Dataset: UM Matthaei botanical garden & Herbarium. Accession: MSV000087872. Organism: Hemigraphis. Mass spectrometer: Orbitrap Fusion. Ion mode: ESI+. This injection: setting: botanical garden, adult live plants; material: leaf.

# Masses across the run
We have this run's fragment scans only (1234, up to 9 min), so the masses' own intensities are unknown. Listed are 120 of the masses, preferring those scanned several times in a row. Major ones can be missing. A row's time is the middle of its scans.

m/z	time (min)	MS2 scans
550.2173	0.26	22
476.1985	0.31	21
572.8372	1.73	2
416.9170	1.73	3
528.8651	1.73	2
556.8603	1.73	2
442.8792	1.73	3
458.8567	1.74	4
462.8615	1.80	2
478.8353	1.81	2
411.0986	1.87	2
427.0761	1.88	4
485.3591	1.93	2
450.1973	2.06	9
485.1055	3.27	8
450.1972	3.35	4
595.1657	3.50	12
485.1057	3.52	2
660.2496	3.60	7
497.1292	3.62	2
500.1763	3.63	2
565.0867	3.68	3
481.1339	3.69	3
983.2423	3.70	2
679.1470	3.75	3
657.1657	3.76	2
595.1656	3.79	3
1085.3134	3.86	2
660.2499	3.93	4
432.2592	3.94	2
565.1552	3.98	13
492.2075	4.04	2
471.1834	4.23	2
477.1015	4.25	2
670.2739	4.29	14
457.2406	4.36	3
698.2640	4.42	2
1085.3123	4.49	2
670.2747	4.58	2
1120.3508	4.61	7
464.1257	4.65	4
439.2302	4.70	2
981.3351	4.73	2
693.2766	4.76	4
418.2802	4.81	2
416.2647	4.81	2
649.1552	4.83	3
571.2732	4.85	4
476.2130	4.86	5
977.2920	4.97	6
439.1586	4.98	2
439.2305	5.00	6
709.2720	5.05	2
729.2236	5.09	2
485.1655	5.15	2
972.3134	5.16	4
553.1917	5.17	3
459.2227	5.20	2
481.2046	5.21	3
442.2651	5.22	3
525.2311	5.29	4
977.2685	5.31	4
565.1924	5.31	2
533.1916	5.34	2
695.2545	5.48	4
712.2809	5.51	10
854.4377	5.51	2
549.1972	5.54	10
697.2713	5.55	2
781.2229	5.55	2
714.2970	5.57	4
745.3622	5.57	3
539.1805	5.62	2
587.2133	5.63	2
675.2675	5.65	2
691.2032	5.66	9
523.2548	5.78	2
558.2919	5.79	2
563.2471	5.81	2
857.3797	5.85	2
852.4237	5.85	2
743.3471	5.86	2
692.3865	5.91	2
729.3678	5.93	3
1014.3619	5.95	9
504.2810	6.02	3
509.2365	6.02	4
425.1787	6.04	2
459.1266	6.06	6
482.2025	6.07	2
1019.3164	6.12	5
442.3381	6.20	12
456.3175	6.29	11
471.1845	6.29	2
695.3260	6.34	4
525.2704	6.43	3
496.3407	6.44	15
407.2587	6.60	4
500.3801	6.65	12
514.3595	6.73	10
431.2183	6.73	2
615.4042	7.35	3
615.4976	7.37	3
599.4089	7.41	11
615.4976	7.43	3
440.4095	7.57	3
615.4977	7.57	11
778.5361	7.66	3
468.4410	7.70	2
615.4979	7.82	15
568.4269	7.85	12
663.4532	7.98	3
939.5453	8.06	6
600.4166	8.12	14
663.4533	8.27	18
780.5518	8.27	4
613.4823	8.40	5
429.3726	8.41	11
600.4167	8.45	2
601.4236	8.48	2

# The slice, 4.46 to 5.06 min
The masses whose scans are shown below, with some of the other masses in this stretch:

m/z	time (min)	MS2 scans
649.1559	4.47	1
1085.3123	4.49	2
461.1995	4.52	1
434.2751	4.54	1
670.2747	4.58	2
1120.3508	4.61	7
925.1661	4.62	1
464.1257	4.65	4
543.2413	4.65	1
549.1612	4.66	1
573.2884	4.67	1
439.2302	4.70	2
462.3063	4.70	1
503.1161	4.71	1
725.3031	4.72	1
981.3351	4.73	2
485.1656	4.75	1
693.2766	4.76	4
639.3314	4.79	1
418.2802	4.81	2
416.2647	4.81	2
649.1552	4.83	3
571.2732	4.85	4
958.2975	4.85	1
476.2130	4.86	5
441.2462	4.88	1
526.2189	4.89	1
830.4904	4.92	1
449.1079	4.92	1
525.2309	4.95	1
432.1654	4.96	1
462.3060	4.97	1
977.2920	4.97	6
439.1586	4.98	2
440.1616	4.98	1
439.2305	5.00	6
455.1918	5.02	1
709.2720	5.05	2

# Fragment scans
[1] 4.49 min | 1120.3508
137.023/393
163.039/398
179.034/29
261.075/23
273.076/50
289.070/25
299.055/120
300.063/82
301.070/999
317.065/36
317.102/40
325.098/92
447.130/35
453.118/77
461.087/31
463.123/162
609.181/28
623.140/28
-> Best ion formula, uncertain: C51H62NO27+. This ion alone may not settle the call.
Peak formulas, by exact mass:
  m/z 137.023 C7H5O3+
  m/z 163.039 C9H7O3+
  m/z 273.076 C15H13O5+
  m/z 299.055 C16H11O6+
  m/z 301.070 C16H13O6+
  m/z 317.102 C17H17O6+
  m/z 453.118 C24H21O9+
  m/z 463.123 C22H23O11+

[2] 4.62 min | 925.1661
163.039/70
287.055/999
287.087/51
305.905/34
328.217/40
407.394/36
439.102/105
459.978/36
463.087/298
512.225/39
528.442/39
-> Best ion formula, uncertain: C42H37O24+.
Peak formulas, by exact mass:
  m/z 163.039 C9H7O3+
  m/z 287.055 C15H11O6+
  m/z 439.102 C23H19O9+
  m/z 463.087 C21H19O12+

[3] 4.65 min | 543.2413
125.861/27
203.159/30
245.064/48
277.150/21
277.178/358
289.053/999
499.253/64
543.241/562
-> Likely formula C24H40O12 ([M+Na]+, ion C24H40NaO12+).
Peak formulas, by exact mass:
  m/z 245.064 C8H14NaO7+
  m/z 277.178 C15H26NaO3+
  m/z 289.053 C9H14NaO9+
  m/z 499.253 C23H40NaO10+ loss of CO2
  m/z 543.241 C24H40NaO12+ precursor

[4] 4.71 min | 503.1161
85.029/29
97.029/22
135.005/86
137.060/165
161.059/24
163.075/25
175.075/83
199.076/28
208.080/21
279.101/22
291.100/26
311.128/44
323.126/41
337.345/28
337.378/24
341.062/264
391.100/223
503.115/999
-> Likely formula C22H24O12 ([M+Na]+, ion C22H24NaO12+).
Peak formulas, by exact mass:
  m/z 85.029 C4H5O2+
  m/z 97.029 C5H5O2+
  m/z 135.005 C5H4NaO3+
  m/z 137.060 C8H9O2+
  m/z 161.059 C10H9O2+
  m/z 163.075 C10H11O2+
  m/z 175.075 C11H11O2+
  m/z 199.076 C13H11O2+
  m/z 291.100 C17H16NaO3+
  m/z 311.128 C19H19O4+
  m/z 323.126 C18H20NaO4+
  m/z 341.062 C16H14NaO7+
  m/z 391.100 C17H20NaO9+
  m/z 503.115 C22H24NaO12+ precursor

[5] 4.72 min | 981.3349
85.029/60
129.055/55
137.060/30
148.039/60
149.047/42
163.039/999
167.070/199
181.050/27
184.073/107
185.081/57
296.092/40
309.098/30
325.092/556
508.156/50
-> Low-mass fragments fit 129.055 C6H9O3+, 85.029 C4H5O2+.

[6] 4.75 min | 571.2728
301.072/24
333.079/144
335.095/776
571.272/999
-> Ion formula C26H44NaO12+; adduct and structure open.
Peak formulas, by exact mass:
  m/z 333.079 C11H18NaO10+
  m/z 335.095 C11H20NaO10+
  m/z 571.272 C26H44NaO12+ precursor

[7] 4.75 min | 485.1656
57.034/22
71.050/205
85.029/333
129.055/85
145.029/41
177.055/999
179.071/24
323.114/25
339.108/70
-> Ion formula C22H29O12+; adduct and structure open.
Peak formulas, by exact mass:
  m/z 71.050 C4H7O+
  m/z 85.029 C4H5O2+
  m/z 129.055 C6H9O3+
  m/z 145.029 C9H5O2+
  m/z 177.055 C10H9O3+
  m/z 339.108 C16H19O8+

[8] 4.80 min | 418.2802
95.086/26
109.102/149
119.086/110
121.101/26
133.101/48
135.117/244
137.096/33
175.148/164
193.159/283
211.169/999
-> Ion formula C21H40NO7+; adduct and structure open.
Peak formulas, by exact mass:
  m/z 109.102 C8H13+
  m/z 119.086 C9H11+
  m/z 133.101 C10H13+
  m/z 135.117 C10H15+
  m/z 175.148 C13H19+
  m/z 193.159 C13H21O+
  m/z 211.169 C13H23O2+

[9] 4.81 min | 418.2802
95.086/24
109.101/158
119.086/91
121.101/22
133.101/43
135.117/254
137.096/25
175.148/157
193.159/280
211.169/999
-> Ion formula C21H40NO7+; adduct and structure open.
Peak formulas, by exact mass:
  m/z 109.101 C8H13+
  m/z 119.086 C9H11+
  m/z 133.101 C10H13+
  m/z 135.117 C10H15+
  m/z 175.148 C13H19+
  m/z 193.159 C13H21O+
  m/z 211.169 C13H23O2+

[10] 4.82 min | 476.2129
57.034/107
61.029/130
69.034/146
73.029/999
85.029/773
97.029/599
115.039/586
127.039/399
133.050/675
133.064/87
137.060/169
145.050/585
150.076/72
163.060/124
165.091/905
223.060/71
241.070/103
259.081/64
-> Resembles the [M+NH4]+ spectrum of Glucopyranoside, 2-phenylethyl 2-O-beta-D-xylopyranosyl- (OCC1OC(OCCc2ccccc2)C(OC2OCC(O)C(O)C2O)C(O)C1O, m/z 434.2021); the precursor differs by +C2H2O. Ion C21H34NO11+, neutral C21H30O11. The formula is firmer than the structure.
Peak formulas, by exact mass:
  m/z 57.034 C3H5O+
  m/z 61.029 C2H5O2+
  m/z 69.034 C4H5O+
  m/z 73.029 C3H5O2+
  m/z 85.029 C4H5O2+
  m/z 97.029 C5H5O2+
  m/z 115.039 C5H7O3+
  m/z 127.039 C6H7O3+
  m/z 133.050 C5H9O4+
  m/z 145.050 C6H9O4+
  m/z 150.076 C5H12NO4+
  m/z 163.060 C6H11O5+
  m/z 223.060 C11H11O5+
  m/z 241.070 C11H13O6+
  m/z 259.081 C11H15O7+

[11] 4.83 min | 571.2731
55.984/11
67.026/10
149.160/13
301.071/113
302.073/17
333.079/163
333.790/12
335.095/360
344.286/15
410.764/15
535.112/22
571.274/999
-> Ion formula C26H44NaO12+; adduct and structure open.
Peak formulas, by exact mass:
  m/z 301.071 C16H13O6+
  m/z 333.079 C11H18NaO10+
  m/z 335.095 C11H20NaO10+
  m/z 571.274 C26H44NaO12+ precursor

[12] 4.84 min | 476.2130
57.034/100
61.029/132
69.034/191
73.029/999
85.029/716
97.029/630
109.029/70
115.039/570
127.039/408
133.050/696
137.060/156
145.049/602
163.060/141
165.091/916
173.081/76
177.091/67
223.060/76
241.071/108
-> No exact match. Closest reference: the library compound, CC(C)=CCc1cc(OC2OC(COC3OCC(O)(CO)C3O)C(O)C(O)C2O)ccc1O ([M+NH4]+ 490.2283), shifted by -14.0157 (-CH2). Formula C21H30O11, [M+NH4]+. The scaffold is a hypothesis.
Peak formulas, by exact mass:
  m/z 57.034 C3H5O+
  m/z 61.029 C2H5O2+
  m/z 69.034 C4H5O+
  m/z 73.029 C3H5O2+
  m/z 85.029 C4H5O2+
  m/z 97.029 C5H5O2+
  m/z 109.029 C6H5O2+
  m/z 115.039 C5H7O3+
  m/z 127.039 C6H7O3+
  m/z 133.050 C5H9O4+
  m/z 145.049 C6H9O4+
  m/z 163.060 C6H11O5+
  m/z 165.091 C10H13O2+
  m/z 177.091 C11H13O2+
  m/z 223.060 C11H11O5+
  m/z 241.071 C11H13O6+

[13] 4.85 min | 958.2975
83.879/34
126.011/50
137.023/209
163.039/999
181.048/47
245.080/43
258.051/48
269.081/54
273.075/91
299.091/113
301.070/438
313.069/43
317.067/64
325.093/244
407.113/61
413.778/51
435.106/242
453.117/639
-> Best ion formula, uncertain: C45H52NO22+. This ion alone may not settle the call.
Peak formulas, by exact mass:
  m/z 137.023 C7H5O3+
  m/z 163.039 C9H7O3+
  m/z 245.080 C14H13O4+
  m/z 269.081 C16H13O4+
  m/z 273.075 C15H13O5+
  m/z 299.091 C17H15O5+
  m/z 301.070 C16H13O6+
  m/z 313.069 C17H13O6+
  m/z 317.067 C16H13O7+
  m/z 325.093 C15H17O8+
  m/z 407.113 C23H19O7+
  m/z 435.106 C24H19O8+
  m/z 453.117 C24H21O9+

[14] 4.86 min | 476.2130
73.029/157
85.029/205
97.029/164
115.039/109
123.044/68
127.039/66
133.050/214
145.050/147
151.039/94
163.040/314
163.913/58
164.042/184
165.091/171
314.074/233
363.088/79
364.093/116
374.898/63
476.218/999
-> Tentative formulas, best first: C21H34NO11+ 0.72. Under C21H34NO11+: assigned ions: 314.074 C9H16NO11+, 165.091 C10H13O2+, 163.040 C9H7O3+, 151.039 C8H7O3+, 145.050 C6H9O4+, 133.050 C5H9O4+, 127.039 C6H7O3+, 123.044 C7H7O2+, 115.039 C5H7O3+, 97.029 C5H5O2+, 85.029 C4H5O2+, 73.029 C3H5O2+.

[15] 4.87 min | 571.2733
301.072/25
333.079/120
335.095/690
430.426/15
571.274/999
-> Ion formula C26H44NaO12+; adduct and structure open.
Peak formulas, by exact mass:
  m/z 333.079 C11H18NaO10+
  m/z 335.095 C11H20NaO10+
  m/z 571.274 C26H44NaO12+ precursor

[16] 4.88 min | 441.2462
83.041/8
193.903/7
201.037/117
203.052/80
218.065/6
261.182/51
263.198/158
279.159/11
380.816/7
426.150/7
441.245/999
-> Likely formula C21H38O8 ([M+Na]+, ion C21H38NaO8+).
Peak formulas, by exact mass:
  m/z 201.037 C6H10NaO6+
  m/z 203.052 C6H12NaO6+
  m/z 261.182 C15H26NaO2+
  m/z 263.198 C15H28NaO2+
  m/z 441.245 C21H38NaO8+ precursor

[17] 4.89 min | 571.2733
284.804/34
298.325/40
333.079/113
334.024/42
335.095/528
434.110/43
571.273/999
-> Best ion formula, uncertain: C26H44NaO12+.
Peak formulas, by exact mass:
  m/z 333.079 C11H18NaO10+
  m/z 335.095 C11H20NaO10+
  m/z 571.273 C26H44NaO12+ precursor

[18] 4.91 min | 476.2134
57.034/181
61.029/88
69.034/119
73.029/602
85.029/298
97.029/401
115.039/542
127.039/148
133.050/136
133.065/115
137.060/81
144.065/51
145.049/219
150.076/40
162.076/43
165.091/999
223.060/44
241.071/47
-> Likely formula C21H30O11 ([M+NH4]+, ion C21H34NO11+). Likely class: Organooxygen compounds.
Structure candidates for C21H30O11 [M+NH4]+, most likely first:
  Gein, C=CCc1ccc(OC2OC(COC3OCC(O)C(O)C3O)C(O)C(O)C2O)c(OC)c1, p=0.44
  other, p=0.56
Peak formulas, by exact mass:
  m/z 57.034 C3H5O+
  m/z 61.029 C2H5O2+
  m/z 69.034 C4H5O+
  m/z 73.029 C3H5O2+
  m/z 85.029 C4H5O2+
  m/z 97.029 C5H5O2+
  m/z 115.039 C5H7O3+
  m/z 127.039 C6H7O3+
  m/z 133.050 C5H9O4+
  m/z 133.065 C9H9O+
  m/z 137.060 C8H9O2+
  m/z 145.049 C6H9O4+
  m/z 150.076 C5H12NO4+
  m/z 162.076 C6H12NO4+
  m/z 165.091 C10H13O2+
  m/z 223.060 C11H11O5+
  m/z 241.071 C11H13O6+

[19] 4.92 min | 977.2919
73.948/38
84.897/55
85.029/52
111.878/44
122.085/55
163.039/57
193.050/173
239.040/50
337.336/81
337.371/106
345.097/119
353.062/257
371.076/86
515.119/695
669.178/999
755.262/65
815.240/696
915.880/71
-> Best ion formula, uncertain: C45H53O24+.
Peak formulas, by exact mass:
  m/z 85.029 C4H5O2+
  m/z 163.039 C9H7O3+
  m/z 193.050 C10H9O4+
  m/z 239.040 C7H11O9+
  m/z 345.097 C18H17O7+
  m/z 371.076 C19H15O8+
  m/z 515.119 C25H23O12+
  m/z 815.240 C39H43O19+

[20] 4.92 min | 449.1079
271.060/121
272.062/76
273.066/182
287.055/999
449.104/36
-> Ion formula C21H21O11+; adduct and structure open. Likely class: Flavonoids.
Peak formulas, by exact mass:
  m/z 271.060 C15H11O5+
  m/z 287.055 C15H11O6+
  m/z 449.104 C21H21O11+ precursor

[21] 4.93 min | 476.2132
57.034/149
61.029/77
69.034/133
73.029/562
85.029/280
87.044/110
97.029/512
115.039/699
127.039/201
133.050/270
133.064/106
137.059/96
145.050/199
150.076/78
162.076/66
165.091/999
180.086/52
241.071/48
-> Likely formula C21H30O11 ([M+NH4]+, ion C21H34NO11+). Likely class: Organooxygen compounds.
Structure candidates for C21H30O11 [M+NH4]+, most likely first:
  Gein, C=CCc1ccc(OC2OC(COC3OCC(O)C(O)C3O)C(O)C(O)C2O)c(OC)c1, p=0.44
  other, p=0.56
Peak formulas, by exact mass:
  m/z 57.034 C3H5O+
  m/z 61.029 C2H5O2+
  m/z 69.034 C4H5O+
  m/z 73.029 C3H5O2+
  m/z 85.029 C4H5O2+
  m/z 87.044 C4H7O2+
  m/z 97.029 C5H5O2+
  m/z 115.039 C5H7O3+
  m/z 127.039 C6H7O3+
  m/z 133.050 C5H9O4+
  m/z 133.064 C9H9O+
  m/z 137.059 C8H9O2+
  m/z 145.050 C6H9O4+
  m/z 150.076 C5H12NO4+
  m/z 162.076 C6H12NO4+
  m/z 165.091 C10H13O2+
  m/z 180.086 C6H14NO5+
  m/z 241.071 C11H13O6+

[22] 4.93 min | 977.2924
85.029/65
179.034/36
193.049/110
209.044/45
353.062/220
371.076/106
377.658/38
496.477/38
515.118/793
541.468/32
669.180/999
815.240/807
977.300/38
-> Best ion formula, uncertain: C45H53O24+.
Peak formulas, by exact mass:
  m/z 85.029 C4H5O2+
  m/z 193.049 C10H9O4+
  m/z 209.044 C10H9O5+
  m/z 371.076 C19H15O8+
  m/z 515.118 C25H23O12+
  m/z 669.180 C33H33O15+
  m/z 815.240 C39H43O19+
  m/z 977.300 C45H53O24+ precursor

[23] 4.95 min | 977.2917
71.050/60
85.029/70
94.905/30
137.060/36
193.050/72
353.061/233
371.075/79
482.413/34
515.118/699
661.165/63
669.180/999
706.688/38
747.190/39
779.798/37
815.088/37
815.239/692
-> Best ion formula, uncertain: C45H53O24+.
Peak formulas, by exact mass:
  m/z 71.050 C4H7O+
  m/z 85.029 C4H5O2+
  m/z 193.050 C10H9O4+
  m/z 371.075 C19H15O8+
  m/z 515.118 C25H23O12+
  m/z 669.180 C33H33O15+
  m/z 815.239 C39H43O19+

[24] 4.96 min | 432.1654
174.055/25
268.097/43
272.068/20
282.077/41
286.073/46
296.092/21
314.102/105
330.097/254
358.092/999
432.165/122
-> Best ion formula, uncertain: C22H26NO8+.
Peak formulas, by exact mass:
  m/z 268.097 C16H14NO3+
  m/z 282.077 C16H12NO4+
  m/z 286.073 C15H12NO5+
  m/z 314.102 C17H16NO5+
  m/z 330.097 C17H16NO6+
  m/z 358.092 C18H16NO7+ loss of C4H10O
  m/z 432.165 C22H26NO8+ precursor

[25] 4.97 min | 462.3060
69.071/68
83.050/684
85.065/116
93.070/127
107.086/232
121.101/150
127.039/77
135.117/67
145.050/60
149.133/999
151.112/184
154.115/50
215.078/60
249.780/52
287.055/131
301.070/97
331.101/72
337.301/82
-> Likely formula C23H40O8 ([M+NH4]+, ion C23H44NO8+). This scan alone may not settle the call.
Peak formulas, by exact mass:
  m/z 69.071 C5H9+
  m/z 83.050 C5H7O+
  m/z 85.065 C5H9O+
  m/z 93.070 C7H9+
  m/z 107.086 C8H11+
  m/z 121.101 C9H13+
  m/z 127.039 C6H7O3+
  m/z 135.117 C10H15+
  m/z 145.050 C6H9O4+
  m/z 149.133 C11H17+
  m/z 151.112 C10H15O+

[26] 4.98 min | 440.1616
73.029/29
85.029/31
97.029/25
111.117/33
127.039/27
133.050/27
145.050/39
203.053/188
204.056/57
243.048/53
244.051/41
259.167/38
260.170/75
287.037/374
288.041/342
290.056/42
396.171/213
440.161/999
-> Losses from the precursor: CO2 to 396.171. Low-mass fragments fit 111.117 C8H15+, 97.029 C5H5O2+, 85.029 C4H5O2+, 73.029 C3H5O2+.

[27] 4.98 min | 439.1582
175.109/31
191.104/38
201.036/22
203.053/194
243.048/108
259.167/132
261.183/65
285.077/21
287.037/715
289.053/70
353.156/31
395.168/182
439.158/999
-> Likely formula C19H28O10 ([M+Na]+, ion C19H28NaO10+). This scan alone may not settle the call.
Peak formulas, by exact mass:
  m/z 175.109 C10H16NaO+
  m/z 191.104 C10H16NaO2+
  m/z 203.053 C6H12NaO6+
  m/z 243.048 C8H12NaO7+
  m/z 259.167 C15H24NaO2+
  m/z 261.183 C15H26NaO2+
  m/z 287.037 C9H12NaO9+
  m/z 289.053 C9H14NaO9+
  m/z 353.156 C16H26NaO7+ loss of C3H2O3
  m/z 395.168 C18H28NaO8+ loss of CO2
  m/z 439.158 C19H28NaO10+ precursor

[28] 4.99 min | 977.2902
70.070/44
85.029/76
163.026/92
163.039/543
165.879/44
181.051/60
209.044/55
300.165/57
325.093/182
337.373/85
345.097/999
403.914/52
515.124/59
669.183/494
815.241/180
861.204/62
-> Ion formula C45H53O24+; adduct and structure open.
Peak formulas, by exact mass:
  m/z 85.029 C4H5O2+
  m/z 163.039 C9H7O3+
  m/z 209.044 C10H9O5+
  m/z 325.093 C15H17O8+
  m/z 345.097 C18H17O7+
  m/z 515.124 C18H27O17+
  m/z 669.183 C33H33O15+
  m/z 815.241 C39H43O19+

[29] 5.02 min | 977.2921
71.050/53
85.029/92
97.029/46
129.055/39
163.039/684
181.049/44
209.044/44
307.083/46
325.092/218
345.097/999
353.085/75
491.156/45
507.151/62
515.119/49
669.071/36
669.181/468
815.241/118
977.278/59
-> Ion formula C45H53O24+; adduct and structure open.
Peak formulas, by exact mass:
  m/z 71.050 C4H7O+
  m/z 85.029 C4H5O2+
  m/z 97.029 C5H5O2+
  m/z 163.039 C9H7O3+
  m/z 181.049 C9H9O4+
  m/z 209.044 C10H9O5+
  m/z 307.083 C15H15O7+
  m/z 325.092 C15H17O8+
  m/z 345.097 C18H17O7+
  m/z 491.156 C24H27O11+
  m/z 507.151 C24H27O12+
  m/z 515.119 C25H23O12+
  m/z 669.181 C33H33O15+
  m/z 815.241 C39H43O19+

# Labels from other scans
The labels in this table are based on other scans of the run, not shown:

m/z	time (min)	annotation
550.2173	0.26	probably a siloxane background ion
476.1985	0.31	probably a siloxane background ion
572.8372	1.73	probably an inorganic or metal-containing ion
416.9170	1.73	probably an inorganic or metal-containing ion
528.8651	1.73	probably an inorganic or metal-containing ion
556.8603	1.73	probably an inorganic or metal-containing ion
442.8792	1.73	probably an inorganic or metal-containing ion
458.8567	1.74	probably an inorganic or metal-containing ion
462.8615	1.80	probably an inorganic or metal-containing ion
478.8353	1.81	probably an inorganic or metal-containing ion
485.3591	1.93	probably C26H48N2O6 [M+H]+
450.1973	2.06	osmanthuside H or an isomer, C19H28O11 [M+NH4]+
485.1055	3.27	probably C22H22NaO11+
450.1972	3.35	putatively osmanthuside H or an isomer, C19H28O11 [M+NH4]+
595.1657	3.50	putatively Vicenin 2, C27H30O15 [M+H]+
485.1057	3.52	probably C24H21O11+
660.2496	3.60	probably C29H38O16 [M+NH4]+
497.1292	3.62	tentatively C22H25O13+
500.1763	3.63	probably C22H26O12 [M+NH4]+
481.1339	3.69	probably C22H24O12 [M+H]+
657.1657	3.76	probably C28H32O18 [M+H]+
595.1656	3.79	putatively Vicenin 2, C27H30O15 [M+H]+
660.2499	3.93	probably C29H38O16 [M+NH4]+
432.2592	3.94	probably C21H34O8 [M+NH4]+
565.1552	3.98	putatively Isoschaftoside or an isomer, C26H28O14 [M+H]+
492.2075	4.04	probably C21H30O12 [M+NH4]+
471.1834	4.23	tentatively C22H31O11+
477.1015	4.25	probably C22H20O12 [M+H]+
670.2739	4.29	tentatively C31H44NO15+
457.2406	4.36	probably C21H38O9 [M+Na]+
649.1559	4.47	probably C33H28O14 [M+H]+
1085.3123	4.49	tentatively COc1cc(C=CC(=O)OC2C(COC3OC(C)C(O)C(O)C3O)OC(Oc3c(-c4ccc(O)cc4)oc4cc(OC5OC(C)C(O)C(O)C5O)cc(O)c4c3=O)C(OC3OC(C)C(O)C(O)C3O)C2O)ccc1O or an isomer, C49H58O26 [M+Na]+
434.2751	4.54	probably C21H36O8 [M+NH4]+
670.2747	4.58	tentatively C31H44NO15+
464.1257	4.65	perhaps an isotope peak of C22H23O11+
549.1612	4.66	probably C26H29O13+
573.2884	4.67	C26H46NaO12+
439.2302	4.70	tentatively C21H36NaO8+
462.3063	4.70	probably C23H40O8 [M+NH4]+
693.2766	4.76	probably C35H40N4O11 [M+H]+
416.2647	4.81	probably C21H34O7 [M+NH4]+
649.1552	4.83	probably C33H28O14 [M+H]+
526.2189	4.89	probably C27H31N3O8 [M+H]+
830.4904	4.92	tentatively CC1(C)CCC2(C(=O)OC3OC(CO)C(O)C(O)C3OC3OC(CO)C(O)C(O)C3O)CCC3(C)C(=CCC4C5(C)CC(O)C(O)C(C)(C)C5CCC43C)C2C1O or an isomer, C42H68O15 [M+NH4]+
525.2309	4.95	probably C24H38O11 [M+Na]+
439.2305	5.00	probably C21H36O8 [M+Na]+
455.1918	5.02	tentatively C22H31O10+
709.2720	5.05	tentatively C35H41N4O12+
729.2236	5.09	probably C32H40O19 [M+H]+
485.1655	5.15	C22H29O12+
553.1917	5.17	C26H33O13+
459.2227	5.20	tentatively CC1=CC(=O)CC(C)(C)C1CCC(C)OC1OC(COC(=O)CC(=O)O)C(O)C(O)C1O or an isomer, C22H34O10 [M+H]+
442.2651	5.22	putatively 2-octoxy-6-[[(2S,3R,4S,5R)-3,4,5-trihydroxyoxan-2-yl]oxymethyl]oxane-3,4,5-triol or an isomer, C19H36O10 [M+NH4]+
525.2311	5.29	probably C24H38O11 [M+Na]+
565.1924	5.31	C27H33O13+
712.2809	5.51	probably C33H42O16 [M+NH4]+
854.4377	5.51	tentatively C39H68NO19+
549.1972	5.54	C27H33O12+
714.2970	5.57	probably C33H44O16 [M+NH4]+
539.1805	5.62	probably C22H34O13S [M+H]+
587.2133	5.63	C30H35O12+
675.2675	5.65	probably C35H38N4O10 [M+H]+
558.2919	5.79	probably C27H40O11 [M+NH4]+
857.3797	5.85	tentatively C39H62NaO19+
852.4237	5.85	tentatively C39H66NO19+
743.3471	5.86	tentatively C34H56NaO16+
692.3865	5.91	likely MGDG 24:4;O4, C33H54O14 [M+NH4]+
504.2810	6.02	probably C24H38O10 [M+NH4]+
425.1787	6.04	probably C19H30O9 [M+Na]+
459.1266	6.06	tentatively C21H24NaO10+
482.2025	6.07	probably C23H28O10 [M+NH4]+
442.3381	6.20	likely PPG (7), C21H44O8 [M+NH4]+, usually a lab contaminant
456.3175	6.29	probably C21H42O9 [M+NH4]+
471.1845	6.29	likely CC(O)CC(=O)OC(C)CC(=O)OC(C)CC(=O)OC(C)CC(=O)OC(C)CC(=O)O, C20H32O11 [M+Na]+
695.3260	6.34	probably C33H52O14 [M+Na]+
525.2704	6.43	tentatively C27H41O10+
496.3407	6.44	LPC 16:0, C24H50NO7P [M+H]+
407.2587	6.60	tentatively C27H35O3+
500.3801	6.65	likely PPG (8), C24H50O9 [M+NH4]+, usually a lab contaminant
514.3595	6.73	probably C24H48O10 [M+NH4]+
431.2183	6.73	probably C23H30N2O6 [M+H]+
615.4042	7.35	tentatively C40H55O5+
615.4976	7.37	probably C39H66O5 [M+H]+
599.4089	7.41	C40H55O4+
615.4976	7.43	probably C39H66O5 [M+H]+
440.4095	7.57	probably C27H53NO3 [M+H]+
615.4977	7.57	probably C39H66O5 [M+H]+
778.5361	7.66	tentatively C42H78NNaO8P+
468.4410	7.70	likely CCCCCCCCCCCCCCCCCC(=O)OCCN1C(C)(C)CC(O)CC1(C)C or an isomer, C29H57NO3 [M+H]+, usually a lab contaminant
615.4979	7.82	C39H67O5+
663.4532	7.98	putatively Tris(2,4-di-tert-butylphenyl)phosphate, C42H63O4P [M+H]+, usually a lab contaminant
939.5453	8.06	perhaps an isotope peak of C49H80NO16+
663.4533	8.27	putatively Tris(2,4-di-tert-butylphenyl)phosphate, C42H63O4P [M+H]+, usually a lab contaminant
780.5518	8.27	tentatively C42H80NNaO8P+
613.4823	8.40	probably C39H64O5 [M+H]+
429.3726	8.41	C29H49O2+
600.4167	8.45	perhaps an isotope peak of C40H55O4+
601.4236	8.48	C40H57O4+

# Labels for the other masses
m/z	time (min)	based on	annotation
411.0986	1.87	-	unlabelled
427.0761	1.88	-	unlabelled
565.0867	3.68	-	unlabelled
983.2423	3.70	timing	probably [2M+Na]+ of the molecule that gives 481.1339 (C22H24O12)
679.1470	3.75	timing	probably [M+Na]+ of the molecule that gives 657.1657 (C28H32O18)
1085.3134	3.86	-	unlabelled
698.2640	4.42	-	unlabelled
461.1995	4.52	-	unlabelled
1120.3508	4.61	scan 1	tentatively C51H62NO27+
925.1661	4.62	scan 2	tentatively C42H37O24+
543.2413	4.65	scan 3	probably C24H40O12 [M+Na]+
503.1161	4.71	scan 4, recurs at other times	probably C22H24O12 [M+Na]+ (perhaps background, or a peak's tail)
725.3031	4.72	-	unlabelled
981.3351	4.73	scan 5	unlabelled
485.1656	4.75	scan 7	C22H29O12+
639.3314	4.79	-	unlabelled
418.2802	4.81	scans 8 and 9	C21H40NO7+
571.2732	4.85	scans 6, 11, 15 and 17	C26H44NaO12+
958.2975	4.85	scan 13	tentatively C45H52NO22+
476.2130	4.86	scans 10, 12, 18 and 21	probably C21H30O11 [M+NH4]+
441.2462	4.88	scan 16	probably C21H38O8 [M+Na]+
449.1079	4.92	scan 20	C21H21O11+
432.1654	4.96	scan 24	tentatively C22H26NO8+
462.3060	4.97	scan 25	probably C23H40O8 [M+NH4]+
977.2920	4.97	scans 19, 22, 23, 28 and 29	tentatively C45H53O24+
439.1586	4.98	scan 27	probably C19H28O10 [M+Na]+
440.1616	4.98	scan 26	unlabelled
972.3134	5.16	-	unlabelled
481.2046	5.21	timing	probably [M+Na]+ of the molecule that gives 459.2227 (C22H34O10)
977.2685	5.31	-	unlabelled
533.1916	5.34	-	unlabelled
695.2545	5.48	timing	probably [M+H]+ of the molecule that gives 712.2809 (C33H42O16)
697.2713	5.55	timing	probably [M+H]+ of the molecule that gives 714.2970 (C33H44O16)
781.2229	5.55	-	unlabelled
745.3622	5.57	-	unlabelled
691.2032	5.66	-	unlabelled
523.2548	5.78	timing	probably [M+H-H2O]+ of the molecule that gives 558.2919 (C27H40O11)
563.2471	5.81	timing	probably [M+Na]+ of the molecule that gives 558.2919 (C27H40O11)
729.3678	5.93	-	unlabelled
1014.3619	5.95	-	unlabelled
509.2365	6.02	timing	probably [M+Na]+ of the molecule that gives 504.2810 (C24H38O10)
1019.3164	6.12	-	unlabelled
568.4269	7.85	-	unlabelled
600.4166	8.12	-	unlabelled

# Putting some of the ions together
- At 3.69 min, 2 masses probably come from one molecule, C22H24O12: 481.1339 [M+H]+ and 983.2423 [2M+Na]+.
- At 3.76 min, 2 masses probably come from one molecule, C28H32O18: 657.1657 [M+H]+ and 679.1470 [M+Na]+.
- At 5.20 min, 2 masses probably come from one molecule, tentatively CC1=CC(=O)CC(C)(C)C1CCC(C)OC1OC(COC(=O)CC(=O)O)C(O)C(O)C1O or an isomer (C22H34O10): 459.2227 [M+H]+ and 481.2046 [M+Na]+.
- At 5.51 min, 2 masses probably come from one molecule, C33H42O16: 712.2809 [M+NH4]+ and 695.2545 [M+H]+.
- At 5.57 min, 2 masses probably come from one molecule, C33H44O16: 714.2970 [M+NH4]+ and 697.2713 [M+H]+.
- At 5.79 min, 3 masses probably come from one molecule, C27H40O11: 558.2919 [M+NH4]+, 563.2471 [M+Na]+ and 523.2548 [M+H-H2O]+.
- At 6.02 min, 2 masses probably come from one molecule, C24H38O10: 504.2810 [M+NH4]+ and 509.2365 [M+Na]+.